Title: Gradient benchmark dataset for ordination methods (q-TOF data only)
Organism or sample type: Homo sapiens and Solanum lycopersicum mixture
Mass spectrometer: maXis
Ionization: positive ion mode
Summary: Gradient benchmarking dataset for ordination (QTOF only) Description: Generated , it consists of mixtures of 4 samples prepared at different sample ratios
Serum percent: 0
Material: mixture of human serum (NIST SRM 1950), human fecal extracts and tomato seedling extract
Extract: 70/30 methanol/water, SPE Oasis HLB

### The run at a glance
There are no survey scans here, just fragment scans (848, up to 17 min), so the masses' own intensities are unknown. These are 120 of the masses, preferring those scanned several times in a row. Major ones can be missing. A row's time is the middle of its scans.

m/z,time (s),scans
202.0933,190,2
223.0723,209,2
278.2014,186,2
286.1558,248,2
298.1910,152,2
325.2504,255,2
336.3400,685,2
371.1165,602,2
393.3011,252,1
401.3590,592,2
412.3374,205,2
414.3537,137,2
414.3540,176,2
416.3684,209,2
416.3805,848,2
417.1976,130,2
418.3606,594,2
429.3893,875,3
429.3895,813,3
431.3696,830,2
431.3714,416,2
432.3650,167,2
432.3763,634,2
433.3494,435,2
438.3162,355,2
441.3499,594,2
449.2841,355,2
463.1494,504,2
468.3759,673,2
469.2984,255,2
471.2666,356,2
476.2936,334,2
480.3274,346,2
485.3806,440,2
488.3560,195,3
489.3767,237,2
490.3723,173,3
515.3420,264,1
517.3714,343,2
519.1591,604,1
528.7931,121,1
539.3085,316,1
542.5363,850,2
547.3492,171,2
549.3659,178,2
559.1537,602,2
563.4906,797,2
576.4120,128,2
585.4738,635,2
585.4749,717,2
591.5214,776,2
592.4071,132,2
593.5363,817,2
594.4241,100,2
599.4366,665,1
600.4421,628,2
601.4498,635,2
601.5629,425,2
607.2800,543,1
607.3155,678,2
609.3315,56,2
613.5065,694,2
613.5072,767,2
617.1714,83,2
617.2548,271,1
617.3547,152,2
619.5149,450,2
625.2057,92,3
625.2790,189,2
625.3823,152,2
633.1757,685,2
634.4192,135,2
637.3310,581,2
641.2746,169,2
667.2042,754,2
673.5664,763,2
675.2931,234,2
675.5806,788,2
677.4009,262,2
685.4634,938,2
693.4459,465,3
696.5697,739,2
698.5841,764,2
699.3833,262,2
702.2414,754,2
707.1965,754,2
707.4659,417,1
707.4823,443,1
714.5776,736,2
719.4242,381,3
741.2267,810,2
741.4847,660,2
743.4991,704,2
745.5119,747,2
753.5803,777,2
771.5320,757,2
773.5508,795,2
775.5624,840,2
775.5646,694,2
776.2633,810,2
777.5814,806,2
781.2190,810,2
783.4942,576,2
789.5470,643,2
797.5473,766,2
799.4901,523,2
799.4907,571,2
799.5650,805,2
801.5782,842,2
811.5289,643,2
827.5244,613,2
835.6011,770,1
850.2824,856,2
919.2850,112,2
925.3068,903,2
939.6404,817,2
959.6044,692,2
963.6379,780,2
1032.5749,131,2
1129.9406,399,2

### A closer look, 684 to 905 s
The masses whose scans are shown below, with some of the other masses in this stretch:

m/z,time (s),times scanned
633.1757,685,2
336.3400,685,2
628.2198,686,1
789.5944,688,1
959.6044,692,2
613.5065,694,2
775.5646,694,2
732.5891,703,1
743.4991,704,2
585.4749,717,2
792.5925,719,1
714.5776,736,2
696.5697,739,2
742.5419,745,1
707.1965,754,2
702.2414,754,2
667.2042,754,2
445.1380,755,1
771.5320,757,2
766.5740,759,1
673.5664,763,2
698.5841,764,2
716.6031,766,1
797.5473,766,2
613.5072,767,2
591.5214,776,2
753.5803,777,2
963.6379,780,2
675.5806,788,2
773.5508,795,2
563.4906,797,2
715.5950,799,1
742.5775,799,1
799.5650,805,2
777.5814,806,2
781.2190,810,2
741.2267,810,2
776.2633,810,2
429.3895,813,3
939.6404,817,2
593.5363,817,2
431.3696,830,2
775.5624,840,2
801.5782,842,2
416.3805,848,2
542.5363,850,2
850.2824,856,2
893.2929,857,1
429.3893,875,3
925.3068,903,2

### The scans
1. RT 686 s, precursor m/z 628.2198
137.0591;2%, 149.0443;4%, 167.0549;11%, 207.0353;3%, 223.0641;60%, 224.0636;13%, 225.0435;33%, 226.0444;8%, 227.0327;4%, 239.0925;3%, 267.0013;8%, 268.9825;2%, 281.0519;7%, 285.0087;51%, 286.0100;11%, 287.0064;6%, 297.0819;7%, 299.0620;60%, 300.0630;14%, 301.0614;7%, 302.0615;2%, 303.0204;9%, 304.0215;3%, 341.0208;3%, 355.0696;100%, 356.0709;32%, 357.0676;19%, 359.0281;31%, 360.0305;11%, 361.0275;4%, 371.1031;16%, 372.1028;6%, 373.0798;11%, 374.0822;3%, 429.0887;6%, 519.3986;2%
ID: Reads as siloxane background ion. Confidence 0.95.

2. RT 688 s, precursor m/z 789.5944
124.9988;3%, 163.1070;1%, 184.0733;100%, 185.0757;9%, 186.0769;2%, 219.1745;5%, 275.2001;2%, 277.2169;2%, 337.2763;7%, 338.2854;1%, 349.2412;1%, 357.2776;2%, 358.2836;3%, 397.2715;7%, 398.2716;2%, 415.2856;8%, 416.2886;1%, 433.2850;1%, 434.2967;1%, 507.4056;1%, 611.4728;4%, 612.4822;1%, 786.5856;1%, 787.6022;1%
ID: C46H82N2O6P+; most likely C46H81N2O6P as [M+H]+. No structure assigned. Confidence 0.84. Class: Sphingolipids.
Fragment ions: m/z 219.1745 C15H23O+; m/z 184.0733 C5H15NO4P+

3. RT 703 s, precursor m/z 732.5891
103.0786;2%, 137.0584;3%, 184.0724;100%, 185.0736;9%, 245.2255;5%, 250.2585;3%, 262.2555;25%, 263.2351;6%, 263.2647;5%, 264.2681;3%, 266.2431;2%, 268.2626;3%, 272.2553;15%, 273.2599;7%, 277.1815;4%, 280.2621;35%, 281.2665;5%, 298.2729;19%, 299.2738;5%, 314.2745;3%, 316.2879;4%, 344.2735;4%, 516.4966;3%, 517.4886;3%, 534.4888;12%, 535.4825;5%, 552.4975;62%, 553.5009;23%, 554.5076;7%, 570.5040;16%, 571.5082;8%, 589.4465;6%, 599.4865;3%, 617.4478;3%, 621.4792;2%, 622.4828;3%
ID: A weak lead: PC O-33:1, C41H82NO7P, [M+H]+. Confidence 0.56.
Fragment ions: m/z 571.5082 C38H67O3+; m/z 552.4975 C34H66NO4+ loss of C7H17O3P; m/z 534.4888 C34H64NO3+; m/z 298.2729 C18H36NO2+; m/z 280.2621 C18H34NO+; m/z 277.1815 C17H25O3+; m/z 272.2553 C16H34NO2+; m/z 263.2351 C18H31O+; m/z 262.2555 C18H32N+; m/z 245.2255 C18H29+; m/z 184.0724 C5H15NO4P+

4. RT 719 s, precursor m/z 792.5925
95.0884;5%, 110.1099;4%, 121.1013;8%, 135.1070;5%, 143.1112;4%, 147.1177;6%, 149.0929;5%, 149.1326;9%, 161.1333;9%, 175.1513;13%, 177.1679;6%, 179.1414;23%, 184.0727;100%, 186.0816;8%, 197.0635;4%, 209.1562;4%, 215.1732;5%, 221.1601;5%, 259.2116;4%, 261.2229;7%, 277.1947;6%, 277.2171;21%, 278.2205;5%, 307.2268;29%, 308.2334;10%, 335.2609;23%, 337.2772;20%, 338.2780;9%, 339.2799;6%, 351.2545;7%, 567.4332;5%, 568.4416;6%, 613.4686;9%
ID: Ion formula probably C46H83NO7P+. Confidence 0.57.
Fragment ions: m/z 567.4332 C30H64O7P+; m/z 351.2545 C21H35O4+; m/z 307.2268 C19H31O3+; m/z 277.2171 C18H29O2+; m/z 261.2229 C18H29O+; m/z 184.0727 C5H15NO4P+; m/z 179.1414 C12H19O+; m/z 161.1333 C12H17+; m/z 149.1326 C11H17+; m/z 147.1177 C11H15+; m/z 121.1013 C9H13+

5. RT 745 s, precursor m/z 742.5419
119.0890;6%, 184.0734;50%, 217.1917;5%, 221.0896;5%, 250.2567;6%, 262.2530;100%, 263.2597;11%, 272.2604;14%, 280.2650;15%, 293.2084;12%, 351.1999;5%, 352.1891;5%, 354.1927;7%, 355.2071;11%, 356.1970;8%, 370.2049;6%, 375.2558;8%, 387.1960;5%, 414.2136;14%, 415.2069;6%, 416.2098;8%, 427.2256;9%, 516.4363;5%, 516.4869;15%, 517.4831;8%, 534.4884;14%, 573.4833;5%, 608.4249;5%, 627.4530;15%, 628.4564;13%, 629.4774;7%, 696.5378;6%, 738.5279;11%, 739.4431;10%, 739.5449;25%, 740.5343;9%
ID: Ion formula probably C41H77NO8P+.
Fragment ions: m/z 627.4530 C39H64O4P+; m/z 608.4249 C31H63NO8P+ loss of C10H14; m/z 534.4884 C34H64NO3+; m/z 427.2256 C22H36O6P+; m/z 293.2084 C18H29O3+; m/z 280.2650 C18H34NO+; m/z 272.2604 C16H34NO2+; m/z 262.2530 C18H32N+

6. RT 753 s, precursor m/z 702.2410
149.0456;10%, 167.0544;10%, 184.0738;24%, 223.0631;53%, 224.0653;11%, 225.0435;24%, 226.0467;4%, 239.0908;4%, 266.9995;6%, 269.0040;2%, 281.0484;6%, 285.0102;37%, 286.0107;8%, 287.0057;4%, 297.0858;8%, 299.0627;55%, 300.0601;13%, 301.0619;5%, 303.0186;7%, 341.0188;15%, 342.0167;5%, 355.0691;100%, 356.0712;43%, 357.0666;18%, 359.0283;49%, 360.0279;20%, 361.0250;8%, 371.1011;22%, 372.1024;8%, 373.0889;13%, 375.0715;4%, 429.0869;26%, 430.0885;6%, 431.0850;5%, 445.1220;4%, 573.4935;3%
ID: Reads as siloxane background ion. Confidence 0.95.

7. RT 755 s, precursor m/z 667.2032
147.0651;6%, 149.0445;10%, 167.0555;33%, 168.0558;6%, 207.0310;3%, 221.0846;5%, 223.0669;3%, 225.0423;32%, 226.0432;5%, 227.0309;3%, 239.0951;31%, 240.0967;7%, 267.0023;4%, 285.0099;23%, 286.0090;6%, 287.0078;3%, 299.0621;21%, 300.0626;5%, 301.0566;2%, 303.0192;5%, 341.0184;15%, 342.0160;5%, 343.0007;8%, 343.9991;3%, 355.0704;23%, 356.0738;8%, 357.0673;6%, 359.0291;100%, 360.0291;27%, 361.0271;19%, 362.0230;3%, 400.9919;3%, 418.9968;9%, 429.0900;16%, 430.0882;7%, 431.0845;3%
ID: Reads as siloxane background ion. Confidence 0.95.

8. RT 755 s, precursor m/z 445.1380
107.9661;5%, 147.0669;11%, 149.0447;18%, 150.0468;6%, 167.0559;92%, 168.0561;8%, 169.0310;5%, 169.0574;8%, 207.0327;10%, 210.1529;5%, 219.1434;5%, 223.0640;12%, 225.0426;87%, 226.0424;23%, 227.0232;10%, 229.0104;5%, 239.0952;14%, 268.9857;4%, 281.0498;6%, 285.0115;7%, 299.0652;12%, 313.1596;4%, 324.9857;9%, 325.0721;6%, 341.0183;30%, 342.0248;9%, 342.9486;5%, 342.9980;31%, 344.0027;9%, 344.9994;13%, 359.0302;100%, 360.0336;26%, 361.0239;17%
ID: Reads as siloxane background ion. Confidence 0.95.

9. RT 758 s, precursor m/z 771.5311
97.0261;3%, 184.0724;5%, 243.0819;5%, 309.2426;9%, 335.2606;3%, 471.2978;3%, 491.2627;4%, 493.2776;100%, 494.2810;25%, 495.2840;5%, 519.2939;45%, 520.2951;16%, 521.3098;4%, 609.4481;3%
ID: Ion formula probably C44H77NaO7P+. This ion alone may not settle the call.

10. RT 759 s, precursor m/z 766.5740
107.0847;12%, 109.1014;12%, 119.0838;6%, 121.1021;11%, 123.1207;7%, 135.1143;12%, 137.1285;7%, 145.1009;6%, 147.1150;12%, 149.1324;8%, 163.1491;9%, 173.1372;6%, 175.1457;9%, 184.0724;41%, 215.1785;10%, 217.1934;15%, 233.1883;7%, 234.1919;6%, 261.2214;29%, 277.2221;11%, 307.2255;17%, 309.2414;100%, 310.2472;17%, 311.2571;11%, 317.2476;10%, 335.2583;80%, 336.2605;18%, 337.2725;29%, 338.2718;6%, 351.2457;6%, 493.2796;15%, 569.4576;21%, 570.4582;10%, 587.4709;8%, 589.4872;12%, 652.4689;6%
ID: Ion formula probably C44H81NO7P+. Confidence 0.71.
Fragment ions: m/z 652.4689 C37H67NO6P+ loss of C7H14O; m/z 338.2718 C20H36NO3+; m/z 337.2725 C21H37O3+; m/z 335.2583 C21H35O3+; m/z 317.2476 C21H33O2+; m/z 311.2571 C19H35O3+; m/z 309.2414 C19H33O3+; m/z 307.2255 C19H31O3+; m/z 261.2214 C18H29O+; m/z 233.1883 C16H25O+; m/z 217.1934 C16H25+; m/z 215.1785 C16H23+; m/z 184.0724 C5H15NO4P+; m/z 163.1491 C12H19+; m/z 149.1324 C11H17+; m/z 147.1150 C11H15+; m/z 145.1009 C11H13+; m/z 121.1021 C9H13+; m/z 119.0838 C9H11+; m/z 109.1014 C8H13+; m/z 107.0847 C8H11+

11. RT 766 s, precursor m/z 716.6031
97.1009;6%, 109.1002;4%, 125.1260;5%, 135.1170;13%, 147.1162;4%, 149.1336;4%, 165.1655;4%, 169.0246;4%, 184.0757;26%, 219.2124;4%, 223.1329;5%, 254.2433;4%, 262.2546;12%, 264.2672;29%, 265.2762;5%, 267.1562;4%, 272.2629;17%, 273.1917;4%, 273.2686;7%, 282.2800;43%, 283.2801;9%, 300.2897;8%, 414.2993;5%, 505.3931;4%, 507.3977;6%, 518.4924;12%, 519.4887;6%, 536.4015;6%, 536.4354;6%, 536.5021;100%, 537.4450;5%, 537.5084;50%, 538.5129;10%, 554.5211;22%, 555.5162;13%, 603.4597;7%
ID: Ion formula probably C41H82NO8+. This ion alone may not settle the call. Confidence 0.59.
Fragment ions: m/z 555.5162 C38H67O2+; m/z 536.5021 C34H66NO3+ loss of C7H16O5; m/z 300.2897 C18H38NO2+; m/z 282.2800 C18H36NO+; m/z 264.2672 C18H34N+; m/z 262.2546 C18H32N+; m/z 223.1329 C13H19O3+; m/z 184.0757 C12H10NO+; m/z 135.1170 C10H15+; m/z 97.1009 C7H13+

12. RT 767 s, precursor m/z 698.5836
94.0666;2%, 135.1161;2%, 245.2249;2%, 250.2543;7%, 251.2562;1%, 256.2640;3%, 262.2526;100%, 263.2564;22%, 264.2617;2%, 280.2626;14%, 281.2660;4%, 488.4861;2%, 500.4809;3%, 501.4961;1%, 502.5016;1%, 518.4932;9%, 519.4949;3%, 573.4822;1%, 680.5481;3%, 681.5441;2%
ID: Ion formula probably C41H80NO7+. Confidence 0.72.
Fragment ions: m/z 518.4932 C34H64NO2+ loss of C7H16O5; m/z 280.2626 C18H34NO+; m/z 262.2526 C18H32N+; m/z 250.2543 C17H32N+

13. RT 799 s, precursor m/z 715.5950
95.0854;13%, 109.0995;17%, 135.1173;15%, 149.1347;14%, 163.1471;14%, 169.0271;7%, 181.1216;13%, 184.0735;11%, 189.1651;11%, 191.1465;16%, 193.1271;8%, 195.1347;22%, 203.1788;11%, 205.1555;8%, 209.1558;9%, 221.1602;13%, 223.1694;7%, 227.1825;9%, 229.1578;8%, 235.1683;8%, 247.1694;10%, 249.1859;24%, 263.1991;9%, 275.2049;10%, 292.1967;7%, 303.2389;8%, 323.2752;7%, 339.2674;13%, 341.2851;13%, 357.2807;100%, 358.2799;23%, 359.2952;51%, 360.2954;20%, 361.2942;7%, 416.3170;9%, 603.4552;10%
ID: Ion formula probably C44H79N2O5+. Confidence 0.52.
Fragment ions: m/z 416.3170 C26H42NO3+; m/z 361.2942 C20H41O5+; m/z 359.2952 C24H39O2+; m/z 357.2807 C24H37O2+; m/z 341.2851 C24H37O+; m/z 323.2752 C24H35+; m/z 249.1859 C16H25O2+; m/z 247.1694 C16H23O2+; m/z 235.1683 C15H23O2+; m/z 229.1578 C16H21O+; m/z 223.1694 C14H23O2+; m/z 209.1558 C13H21O2+; m/z 205.1555 C9H21N2O3+; m/z 203.1788 C15H23+; m/z 195.1347 C7H19N2O4+; m/z 189.1651 C14H21+; m/z 181.1216 C11H17O2+; m/z 163.1471 C12H19+; m/z 135.1173 C10H15+; m/z 109.0995 C8H13+; m/z 95.0854 C7H11+

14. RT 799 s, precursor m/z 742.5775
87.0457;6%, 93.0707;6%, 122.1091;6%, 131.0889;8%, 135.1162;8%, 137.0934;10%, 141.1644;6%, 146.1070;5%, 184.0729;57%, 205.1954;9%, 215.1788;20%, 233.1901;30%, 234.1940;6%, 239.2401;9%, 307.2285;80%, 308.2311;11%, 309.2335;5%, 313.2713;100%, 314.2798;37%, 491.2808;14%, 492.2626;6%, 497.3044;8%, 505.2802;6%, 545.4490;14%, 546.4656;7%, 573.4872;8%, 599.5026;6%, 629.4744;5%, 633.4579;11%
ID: Ion formula probably C42H81NO7P+. Confidence 0.42.
Fragment ions: m/z 629.4744 C39H66O4P+; m/z 599.5026 C39H67O4+; m/z 573.4872 C37H65O4+; m/z 546.4656 C31H65NO4P+ loss of C11H16O3; m/z 313.2713 C19H37O3+; m/z 307.2285 C19H31O3+; m/z 233.1901 C16H25O+; m/z 215.1788 C16H23+; m/z 205.1954 C15H25+; m/z 184.0729 C5H15NO4P+; m/z 141.1644 C10H21+; m/z 135.1162 C10H15+; m/z 93.0707 C7H9+; m/z 87.0457 C4H7O2+

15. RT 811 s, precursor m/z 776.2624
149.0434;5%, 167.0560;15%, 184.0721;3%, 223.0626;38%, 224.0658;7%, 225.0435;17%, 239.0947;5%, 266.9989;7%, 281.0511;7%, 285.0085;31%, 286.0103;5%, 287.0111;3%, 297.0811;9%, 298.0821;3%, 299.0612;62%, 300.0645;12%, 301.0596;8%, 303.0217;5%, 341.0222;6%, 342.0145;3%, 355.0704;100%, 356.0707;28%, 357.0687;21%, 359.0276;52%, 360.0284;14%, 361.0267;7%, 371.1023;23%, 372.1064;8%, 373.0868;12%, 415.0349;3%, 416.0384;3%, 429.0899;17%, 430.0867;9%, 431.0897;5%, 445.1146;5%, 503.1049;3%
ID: Reads as siloxane background ion. Confidence 0.95.

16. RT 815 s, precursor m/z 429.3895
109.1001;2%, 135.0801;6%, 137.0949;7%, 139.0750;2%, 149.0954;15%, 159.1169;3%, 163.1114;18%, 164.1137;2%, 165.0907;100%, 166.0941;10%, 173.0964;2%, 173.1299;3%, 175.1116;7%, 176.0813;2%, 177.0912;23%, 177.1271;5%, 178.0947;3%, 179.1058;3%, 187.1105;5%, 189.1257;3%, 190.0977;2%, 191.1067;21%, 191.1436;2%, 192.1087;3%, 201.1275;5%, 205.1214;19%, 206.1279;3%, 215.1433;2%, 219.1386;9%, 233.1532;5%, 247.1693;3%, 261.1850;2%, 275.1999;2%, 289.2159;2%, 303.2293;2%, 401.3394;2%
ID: Ion formula probably C26H53O4+. The call may need more than this one scan.

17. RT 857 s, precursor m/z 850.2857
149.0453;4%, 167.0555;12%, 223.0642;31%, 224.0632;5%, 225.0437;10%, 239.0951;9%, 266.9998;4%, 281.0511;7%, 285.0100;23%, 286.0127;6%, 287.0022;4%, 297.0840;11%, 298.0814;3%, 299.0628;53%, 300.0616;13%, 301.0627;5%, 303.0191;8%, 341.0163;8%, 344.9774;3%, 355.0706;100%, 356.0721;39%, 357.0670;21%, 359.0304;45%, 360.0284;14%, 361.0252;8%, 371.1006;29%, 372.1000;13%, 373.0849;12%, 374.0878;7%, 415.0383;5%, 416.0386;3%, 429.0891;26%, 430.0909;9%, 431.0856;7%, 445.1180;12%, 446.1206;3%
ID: Reads as siloxane background ion. Confidence 0.95.

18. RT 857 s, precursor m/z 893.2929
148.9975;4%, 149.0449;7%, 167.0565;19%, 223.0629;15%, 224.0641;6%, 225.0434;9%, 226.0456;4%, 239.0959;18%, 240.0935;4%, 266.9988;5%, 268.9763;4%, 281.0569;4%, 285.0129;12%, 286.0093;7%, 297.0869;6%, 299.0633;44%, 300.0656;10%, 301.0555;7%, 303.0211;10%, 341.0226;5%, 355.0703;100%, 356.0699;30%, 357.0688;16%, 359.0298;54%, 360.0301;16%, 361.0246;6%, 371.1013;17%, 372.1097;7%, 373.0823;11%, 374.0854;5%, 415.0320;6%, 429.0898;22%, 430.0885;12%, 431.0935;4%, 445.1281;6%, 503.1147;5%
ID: Reads as siloxane background ion. Confidence 0.95.

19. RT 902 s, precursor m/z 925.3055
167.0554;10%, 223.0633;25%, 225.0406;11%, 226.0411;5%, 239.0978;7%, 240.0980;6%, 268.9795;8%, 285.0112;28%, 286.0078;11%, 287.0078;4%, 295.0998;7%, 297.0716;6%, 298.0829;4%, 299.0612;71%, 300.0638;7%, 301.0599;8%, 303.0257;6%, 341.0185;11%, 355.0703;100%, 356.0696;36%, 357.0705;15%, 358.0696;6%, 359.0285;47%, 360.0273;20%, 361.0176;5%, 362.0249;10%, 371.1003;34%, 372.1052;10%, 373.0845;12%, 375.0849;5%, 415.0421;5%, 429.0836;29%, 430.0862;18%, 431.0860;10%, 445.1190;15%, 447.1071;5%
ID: Reads as siloxane background ion. Confidence 0.95.

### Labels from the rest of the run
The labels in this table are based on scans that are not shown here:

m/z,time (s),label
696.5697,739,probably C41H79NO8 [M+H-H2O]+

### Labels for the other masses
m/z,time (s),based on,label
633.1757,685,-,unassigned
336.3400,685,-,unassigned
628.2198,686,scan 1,probably a siloxane background ion
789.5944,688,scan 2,probably C46H81N2O6P [M+H]+
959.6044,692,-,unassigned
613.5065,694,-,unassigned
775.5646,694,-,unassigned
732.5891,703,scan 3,"tentatively PC O-33:1, C41H82NO7P [M+H]+"
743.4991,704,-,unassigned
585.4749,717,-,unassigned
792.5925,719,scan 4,tentatively C46H83NO7P+
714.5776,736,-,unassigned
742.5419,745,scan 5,tentatively C41H77NO8P+
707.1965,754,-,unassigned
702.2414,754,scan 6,probably a siloxane background ion
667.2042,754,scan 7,probably a siloxane background ion
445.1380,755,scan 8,probably a siloxane background ion
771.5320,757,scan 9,tentatively C44H77NaO7P+
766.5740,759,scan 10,tentatively C44H81NO7P+
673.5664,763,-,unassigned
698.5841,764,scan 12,tentatively C41H80NO7+
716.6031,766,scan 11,tentatively C41H82NO8+
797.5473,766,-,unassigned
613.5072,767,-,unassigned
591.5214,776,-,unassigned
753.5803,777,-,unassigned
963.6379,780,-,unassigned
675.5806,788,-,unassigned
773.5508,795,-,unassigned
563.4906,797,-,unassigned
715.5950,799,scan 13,tentatively C44H79N2O5+
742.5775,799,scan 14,tentatively C42H81NO7P+
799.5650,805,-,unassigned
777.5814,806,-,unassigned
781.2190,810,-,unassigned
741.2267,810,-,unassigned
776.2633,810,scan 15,probably a siloxane background ion
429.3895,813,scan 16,tentatively C26H53O4+
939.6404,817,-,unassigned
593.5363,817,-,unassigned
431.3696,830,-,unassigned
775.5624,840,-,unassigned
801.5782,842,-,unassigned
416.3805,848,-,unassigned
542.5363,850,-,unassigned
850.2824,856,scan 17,probably a siloxane background ion
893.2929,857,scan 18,probably a siloxane background ion
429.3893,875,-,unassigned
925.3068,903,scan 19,probably a siloxane background ion